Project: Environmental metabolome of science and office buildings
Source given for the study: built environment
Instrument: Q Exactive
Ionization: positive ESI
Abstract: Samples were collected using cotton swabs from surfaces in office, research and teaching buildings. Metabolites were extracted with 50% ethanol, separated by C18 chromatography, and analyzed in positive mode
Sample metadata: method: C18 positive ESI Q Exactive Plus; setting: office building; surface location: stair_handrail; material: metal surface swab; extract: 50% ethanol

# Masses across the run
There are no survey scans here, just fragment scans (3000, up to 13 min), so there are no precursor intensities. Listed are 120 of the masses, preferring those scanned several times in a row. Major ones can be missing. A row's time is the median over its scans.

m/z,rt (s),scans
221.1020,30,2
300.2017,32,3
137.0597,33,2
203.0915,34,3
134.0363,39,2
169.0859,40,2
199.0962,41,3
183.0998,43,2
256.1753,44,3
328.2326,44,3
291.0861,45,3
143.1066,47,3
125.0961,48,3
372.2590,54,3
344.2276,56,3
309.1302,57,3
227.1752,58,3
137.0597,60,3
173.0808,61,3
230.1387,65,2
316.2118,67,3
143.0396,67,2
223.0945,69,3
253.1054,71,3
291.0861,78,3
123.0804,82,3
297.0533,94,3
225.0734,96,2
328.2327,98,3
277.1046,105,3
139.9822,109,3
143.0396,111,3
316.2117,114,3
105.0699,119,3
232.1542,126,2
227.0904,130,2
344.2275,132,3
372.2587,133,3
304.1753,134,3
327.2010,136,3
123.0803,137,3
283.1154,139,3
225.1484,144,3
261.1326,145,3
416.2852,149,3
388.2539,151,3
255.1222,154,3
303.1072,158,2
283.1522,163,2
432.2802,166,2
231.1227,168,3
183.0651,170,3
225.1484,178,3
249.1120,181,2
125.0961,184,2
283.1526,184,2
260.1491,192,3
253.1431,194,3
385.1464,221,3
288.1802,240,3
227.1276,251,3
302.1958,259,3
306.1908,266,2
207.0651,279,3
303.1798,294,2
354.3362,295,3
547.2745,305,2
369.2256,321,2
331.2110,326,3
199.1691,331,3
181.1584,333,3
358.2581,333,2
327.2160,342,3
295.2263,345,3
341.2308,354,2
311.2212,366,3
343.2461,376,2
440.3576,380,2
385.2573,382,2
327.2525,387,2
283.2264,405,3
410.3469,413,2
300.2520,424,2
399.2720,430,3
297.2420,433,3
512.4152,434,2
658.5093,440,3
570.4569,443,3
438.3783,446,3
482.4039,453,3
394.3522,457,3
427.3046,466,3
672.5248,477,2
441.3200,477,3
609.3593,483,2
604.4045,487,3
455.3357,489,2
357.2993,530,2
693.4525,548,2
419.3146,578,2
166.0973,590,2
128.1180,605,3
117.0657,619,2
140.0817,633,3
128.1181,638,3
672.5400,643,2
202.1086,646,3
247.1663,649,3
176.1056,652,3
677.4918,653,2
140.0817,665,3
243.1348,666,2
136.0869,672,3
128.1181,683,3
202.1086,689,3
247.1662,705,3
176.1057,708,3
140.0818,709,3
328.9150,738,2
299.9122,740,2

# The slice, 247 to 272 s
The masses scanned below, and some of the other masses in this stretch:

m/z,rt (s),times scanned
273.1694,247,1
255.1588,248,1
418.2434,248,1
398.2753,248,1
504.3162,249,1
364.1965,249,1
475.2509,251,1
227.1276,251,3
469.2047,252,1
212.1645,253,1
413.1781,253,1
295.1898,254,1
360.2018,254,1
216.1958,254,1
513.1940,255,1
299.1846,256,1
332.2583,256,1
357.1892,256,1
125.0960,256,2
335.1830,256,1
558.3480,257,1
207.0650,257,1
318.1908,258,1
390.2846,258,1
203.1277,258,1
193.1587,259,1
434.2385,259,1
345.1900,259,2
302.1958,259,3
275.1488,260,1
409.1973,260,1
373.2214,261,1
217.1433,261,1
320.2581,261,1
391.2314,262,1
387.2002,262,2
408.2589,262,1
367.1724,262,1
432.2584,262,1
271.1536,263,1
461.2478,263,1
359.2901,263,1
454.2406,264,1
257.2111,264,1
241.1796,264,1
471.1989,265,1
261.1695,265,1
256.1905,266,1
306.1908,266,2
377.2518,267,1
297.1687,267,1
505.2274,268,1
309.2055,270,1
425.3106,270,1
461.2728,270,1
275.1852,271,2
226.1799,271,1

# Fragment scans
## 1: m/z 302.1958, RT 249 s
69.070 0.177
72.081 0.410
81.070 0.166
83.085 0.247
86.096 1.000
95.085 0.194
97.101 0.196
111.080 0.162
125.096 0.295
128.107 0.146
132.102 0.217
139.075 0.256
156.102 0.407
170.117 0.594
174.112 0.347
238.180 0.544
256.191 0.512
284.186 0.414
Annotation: Likely formula C15H27NO5 ([M+H]+, ion C15H28NO5+).
Ranked candidates for C15H27NO5 [M+H]+:
  9-[[(1S)-1-carboxy-3-methylbutyl]amino]-9-oxononanoic acid, CC(C)CC(NC(=O)CCCCCCCC(=O)O)C(=O)O (in silico), p=0.12
  CCC(C)C(NC(=O)CCCCCCCC(=O)O)C(=O)O (in silico), p=0.03
  not listed, p=0.85

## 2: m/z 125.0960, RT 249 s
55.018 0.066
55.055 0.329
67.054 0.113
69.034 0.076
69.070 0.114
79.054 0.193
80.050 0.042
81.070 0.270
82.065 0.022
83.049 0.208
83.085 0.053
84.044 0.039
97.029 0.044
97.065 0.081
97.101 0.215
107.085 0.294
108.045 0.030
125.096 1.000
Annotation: Composition C8H13O+; not identified further. May be an in-source fragment.

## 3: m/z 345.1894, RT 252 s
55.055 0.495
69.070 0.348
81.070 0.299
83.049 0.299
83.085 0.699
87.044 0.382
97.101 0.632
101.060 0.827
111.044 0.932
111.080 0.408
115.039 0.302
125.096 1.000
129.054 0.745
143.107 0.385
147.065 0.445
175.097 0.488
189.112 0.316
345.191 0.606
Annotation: Likely formula C17H28O7 ([M+H]+, ion C17H29O7+).

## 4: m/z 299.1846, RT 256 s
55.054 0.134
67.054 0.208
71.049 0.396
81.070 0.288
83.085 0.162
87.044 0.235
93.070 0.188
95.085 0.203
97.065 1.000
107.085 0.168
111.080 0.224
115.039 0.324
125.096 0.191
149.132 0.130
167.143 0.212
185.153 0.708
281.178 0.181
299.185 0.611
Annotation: Tentative composition C16H27O5+.

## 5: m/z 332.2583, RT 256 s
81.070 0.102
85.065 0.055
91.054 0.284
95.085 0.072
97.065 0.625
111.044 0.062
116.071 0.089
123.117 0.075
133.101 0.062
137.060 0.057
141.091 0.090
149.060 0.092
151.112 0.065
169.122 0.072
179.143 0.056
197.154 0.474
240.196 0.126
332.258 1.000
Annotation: Composition C21H34NO2+; not identified further.

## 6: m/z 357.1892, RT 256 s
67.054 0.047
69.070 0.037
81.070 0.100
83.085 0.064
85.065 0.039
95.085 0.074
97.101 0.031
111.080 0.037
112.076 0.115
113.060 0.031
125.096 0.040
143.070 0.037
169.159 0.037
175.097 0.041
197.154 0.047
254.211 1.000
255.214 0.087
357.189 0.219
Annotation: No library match. No formula scored well. Fragments with one fitting formula: 112.076 C6H10NO+, 95.085 C7H11+, 83.085 C6H11+, 81.070 C6H9+.

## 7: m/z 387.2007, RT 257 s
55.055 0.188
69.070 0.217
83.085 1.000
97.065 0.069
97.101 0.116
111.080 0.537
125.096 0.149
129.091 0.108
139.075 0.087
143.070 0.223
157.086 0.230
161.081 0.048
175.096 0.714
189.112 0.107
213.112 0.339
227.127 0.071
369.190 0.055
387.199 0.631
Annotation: Tentative composition C19H31O8+.

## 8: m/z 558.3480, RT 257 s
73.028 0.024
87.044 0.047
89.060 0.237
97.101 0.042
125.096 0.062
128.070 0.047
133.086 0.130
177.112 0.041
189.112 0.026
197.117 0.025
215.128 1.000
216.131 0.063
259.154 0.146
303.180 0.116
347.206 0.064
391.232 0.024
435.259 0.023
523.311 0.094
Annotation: Likely formula C25H48O12 ([M+NH4]+, ion C25H52NO12+).
Ranked candidates for C25H48O12 [M+NH4]+:
  O=C(O)CCCCCCCC(=O)OCCOCCOCCOCCOCCOCCOCCOCCO (in silico), p=0.13
  O=C(CCCCCCCC(=O)OCCOCCOCCOCCO)OCCOCCOCCOCCO (in silico), p=0.09
  not listed, p=0.78

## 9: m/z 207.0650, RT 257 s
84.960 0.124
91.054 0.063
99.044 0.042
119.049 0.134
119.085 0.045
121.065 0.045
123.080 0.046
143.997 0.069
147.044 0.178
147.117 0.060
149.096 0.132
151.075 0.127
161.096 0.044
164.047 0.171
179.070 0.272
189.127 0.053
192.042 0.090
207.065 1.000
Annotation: Composition C11H11O4+; not identified further. May be an in-source fragment.

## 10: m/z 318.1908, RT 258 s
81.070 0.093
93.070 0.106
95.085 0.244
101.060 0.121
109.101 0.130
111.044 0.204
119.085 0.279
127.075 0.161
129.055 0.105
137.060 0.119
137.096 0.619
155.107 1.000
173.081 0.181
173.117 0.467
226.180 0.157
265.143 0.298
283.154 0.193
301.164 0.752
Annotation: Likely formula C15H24O6 ([M+NH4]+, ion C15H28NO6+).

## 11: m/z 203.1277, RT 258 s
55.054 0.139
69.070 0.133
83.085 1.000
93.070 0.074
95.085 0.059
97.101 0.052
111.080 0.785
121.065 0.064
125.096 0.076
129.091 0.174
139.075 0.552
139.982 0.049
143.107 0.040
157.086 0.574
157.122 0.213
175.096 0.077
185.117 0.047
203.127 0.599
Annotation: Composition C10H19O4+; not identified further.

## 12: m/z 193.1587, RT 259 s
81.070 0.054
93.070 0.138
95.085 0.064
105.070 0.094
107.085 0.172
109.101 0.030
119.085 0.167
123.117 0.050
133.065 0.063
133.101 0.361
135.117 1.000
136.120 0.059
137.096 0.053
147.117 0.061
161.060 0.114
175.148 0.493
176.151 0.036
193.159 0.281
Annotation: Composition C13H21O+; not identified further.

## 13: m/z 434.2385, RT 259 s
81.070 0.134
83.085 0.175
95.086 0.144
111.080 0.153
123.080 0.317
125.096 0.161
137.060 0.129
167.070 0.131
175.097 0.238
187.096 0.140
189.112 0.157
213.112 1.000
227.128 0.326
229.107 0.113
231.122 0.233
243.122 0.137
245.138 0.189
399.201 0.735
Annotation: Likely formula C20H32O9 ([M+NH4]+, ion C20H36NO9+).

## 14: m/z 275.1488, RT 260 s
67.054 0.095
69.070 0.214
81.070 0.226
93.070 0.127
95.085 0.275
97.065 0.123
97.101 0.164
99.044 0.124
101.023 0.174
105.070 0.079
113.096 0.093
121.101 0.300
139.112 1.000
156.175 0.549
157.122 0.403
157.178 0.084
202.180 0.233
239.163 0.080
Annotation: Tentative composition C13H23O6+.

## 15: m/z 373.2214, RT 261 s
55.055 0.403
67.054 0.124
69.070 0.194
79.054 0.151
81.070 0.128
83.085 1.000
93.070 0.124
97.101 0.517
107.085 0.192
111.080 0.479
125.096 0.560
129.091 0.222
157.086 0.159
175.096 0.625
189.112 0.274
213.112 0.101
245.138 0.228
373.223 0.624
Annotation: Tentative composition C19H33O7+.

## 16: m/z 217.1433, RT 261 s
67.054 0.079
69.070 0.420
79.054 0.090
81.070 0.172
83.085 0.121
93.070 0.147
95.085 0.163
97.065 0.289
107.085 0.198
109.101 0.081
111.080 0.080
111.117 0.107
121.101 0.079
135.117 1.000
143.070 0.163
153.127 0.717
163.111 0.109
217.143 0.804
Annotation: Composition C11H21O4+; not identified further.

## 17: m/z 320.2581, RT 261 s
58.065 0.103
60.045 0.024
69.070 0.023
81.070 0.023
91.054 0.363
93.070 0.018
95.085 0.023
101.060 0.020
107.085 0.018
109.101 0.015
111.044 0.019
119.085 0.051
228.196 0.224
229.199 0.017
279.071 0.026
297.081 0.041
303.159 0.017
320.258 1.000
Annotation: Likely formula C20H34NO2 ([M]+, ion C20H34NO2+).
Ranked candidates for C20H34NO2 [M]+:
  C[N+](C)(CCCCCCCCCCC(=O)O)Cc1ccccc1 (in silico), p=0.21
  not listed, p=0.79

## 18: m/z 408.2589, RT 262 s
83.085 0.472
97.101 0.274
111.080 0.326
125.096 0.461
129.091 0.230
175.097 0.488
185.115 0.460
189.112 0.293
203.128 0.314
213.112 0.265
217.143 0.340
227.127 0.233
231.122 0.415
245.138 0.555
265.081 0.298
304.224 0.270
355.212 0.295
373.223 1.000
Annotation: Likely formula C19H34O8 ([M+NH4]+, ion C19H38NO8+).

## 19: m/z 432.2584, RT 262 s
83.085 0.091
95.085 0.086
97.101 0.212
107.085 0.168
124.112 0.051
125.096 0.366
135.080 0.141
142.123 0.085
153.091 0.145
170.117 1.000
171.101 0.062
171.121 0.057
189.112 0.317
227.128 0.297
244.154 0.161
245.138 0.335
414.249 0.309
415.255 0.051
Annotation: Composition C21H38NO8+; not identified further.

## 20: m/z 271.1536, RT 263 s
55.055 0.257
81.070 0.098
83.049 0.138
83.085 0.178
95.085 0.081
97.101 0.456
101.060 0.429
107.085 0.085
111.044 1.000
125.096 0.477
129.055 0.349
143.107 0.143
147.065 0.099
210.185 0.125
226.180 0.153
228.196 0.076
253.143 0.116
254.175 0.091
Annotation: Composition C14H23O5+; not identified further.

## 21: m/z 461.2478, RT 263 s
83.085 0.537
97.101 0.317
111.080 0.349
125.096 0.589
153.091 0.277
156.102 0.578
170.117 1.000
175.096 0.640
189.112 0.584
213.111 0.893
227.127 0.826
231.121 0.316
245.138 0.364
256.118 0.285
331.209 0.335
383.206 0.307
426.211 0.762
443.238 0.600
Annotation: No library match. No formula scored well. Neutral losses: H2O to 443.238, H2O + NH3 to 426.211. Fragments with one fitting formula: 170.117 C9H16NO2+, 156.102 C8H14NO2+, 125.096 C8H13O+, 111.080 C7H11O+, 83.085 C6H11+.

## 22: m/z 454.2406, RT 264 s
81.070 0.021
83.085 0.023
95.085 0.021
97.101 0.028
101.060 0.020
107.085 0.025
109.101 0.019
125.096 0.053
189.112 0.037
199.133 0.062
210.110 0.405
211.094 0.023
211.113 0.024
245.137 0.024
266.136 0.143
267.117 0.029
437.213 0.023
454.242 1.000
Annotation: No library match. Formula candidates: C18H36N3O10+, score 0.11. Fragments with one fitting formula: 125.096 C8H13O+, 107.085 C8H11+, 97.101 C7H13+, 83.085 C6H11+, 81.070 C6H9+.

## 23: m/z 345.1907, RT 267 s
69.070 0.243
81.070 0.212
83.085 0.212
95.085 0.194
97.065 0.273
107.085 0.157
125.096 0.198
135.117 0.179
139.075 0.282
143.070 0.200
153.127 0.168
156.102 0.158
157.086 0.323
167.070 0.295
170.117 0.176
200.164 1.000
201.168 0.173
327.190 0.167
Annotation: Tentative composition C17H29O7+.

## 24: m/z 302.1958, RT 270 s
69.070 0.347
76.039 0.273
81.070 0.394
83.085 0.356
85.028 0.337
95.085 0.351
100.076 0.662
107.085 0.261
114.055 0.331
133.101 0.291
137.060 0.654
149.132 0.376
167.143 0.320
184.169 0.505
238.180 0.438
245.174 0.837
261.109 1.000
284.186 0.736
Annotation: Likely formula C15H27NO5 ([M+H]+, ion C15H28NO5+). Likely class: Carboxylic acids and derivatives.
Ranked candidates for C15H27NO5 [M+H]+:
  O=C(O)CCCCCCCCCCCC(=O)NCC(=O)O (in silico), p=0.18
  not listed, p=0.82

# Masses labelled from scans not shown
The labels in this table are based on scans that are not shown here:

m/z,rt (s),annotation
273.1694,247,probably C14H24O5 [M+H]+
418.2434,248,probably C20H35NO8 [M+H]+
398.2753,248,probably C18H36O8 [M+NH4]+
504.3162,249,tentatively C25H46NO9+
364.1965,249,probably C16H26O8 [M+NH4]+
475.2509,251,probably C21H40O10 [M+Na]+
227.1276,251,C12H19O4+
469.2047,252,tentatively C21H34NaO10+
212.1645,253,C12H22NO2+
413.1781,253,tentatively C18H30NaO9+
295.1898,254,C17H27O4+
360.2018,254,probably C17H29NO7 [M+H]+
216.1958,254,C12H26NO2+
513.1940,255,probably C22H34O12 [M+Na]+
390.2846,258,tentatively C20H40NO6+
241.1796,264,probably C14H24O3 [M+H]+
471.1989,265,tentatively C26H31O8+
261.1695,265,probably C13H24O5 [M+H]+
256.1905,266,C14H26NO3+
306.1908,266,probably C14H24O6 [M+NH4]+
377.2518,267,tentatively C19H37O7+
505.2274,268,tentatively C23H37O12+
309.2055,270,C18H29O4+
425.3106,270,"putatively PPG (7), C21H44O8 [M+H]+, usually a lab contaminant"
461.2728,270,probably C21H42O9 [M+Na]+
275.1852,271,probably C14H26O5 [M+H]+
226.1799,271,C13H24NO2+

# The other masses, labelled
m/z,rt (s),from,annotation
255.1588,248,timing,probably [M+H-H2O]+ of the molecule that gives 273.1694 (C14H24O5)
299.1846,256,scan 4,tentatively C16H27O5+
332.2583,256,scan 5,C21H34NO2+
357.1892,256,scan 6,unassigned
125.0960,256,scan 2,C8H13O+
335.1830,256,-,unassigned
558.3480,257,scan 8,probably C25H48O12 [M+NH4]+
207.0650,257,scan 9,C11H11O4+
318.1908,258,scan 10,probably C15H24O6 [M+NH4]+
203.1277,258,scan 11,C10H19O4+
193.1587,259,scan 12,C13H21O+
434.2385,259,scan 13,probably C20H32O9 [M+NH4]+
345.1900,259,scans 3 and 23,probably C17H28O7 [M+H]+
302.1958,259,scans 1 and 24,probably C15H27NO5 [M+H]+
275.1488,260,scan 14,tentatively C13H23O6+
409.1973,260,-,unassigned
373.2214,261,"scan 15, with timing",probably [M+H-H2O]+ of the molecule that gives 408.2589 (C19H34O8)
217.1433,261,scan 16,C11H21O4+
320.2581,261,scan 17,probably C20H34NO2 [M]+
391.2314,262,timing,probably [M+H]+ of the molecule that gives 408.2589 (C19H34O8)
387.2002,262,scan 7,tentatively C19H31O8+
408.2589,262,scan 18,probably C19H34O8 [M+NH4]+
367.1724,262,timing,probably [M+Na]+ of the molecule that gives 345.1900 (C17H28O7)
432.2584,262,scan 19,C21H38NO8+
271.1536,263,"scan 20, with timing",probably [M+H-H2O]+ of the molecule that gives 306.1908 (C14H24O6)
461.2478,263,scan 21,unassigned
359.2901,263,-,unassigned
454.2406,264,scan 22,unassigned
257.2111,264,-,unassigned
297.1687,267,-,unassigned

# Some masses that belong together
- At 247 s, 2 masses probably come from one molecule, C14H24O5: 273.1694 [M+H]+ and 255.1588 [M+H-H2O]+.
- At 259 s, 2 masses probably come from one molecule, C17H28O7: 345.1900 [M+H]+ and 367.1724 [M+Na]+.
- At 262 s, 3 masses probably come from one molecule, C19H34O8: 408.2589 [M+NH4]+, 391.2314 [M+H]+ and 373.2214 [M+H-H2O]+.
- At 266 s, 2 masses probably come from one molecule, C14H24O6: 306.1908 [M+NH4]+ and 271.1536 [M+H-H2O]+.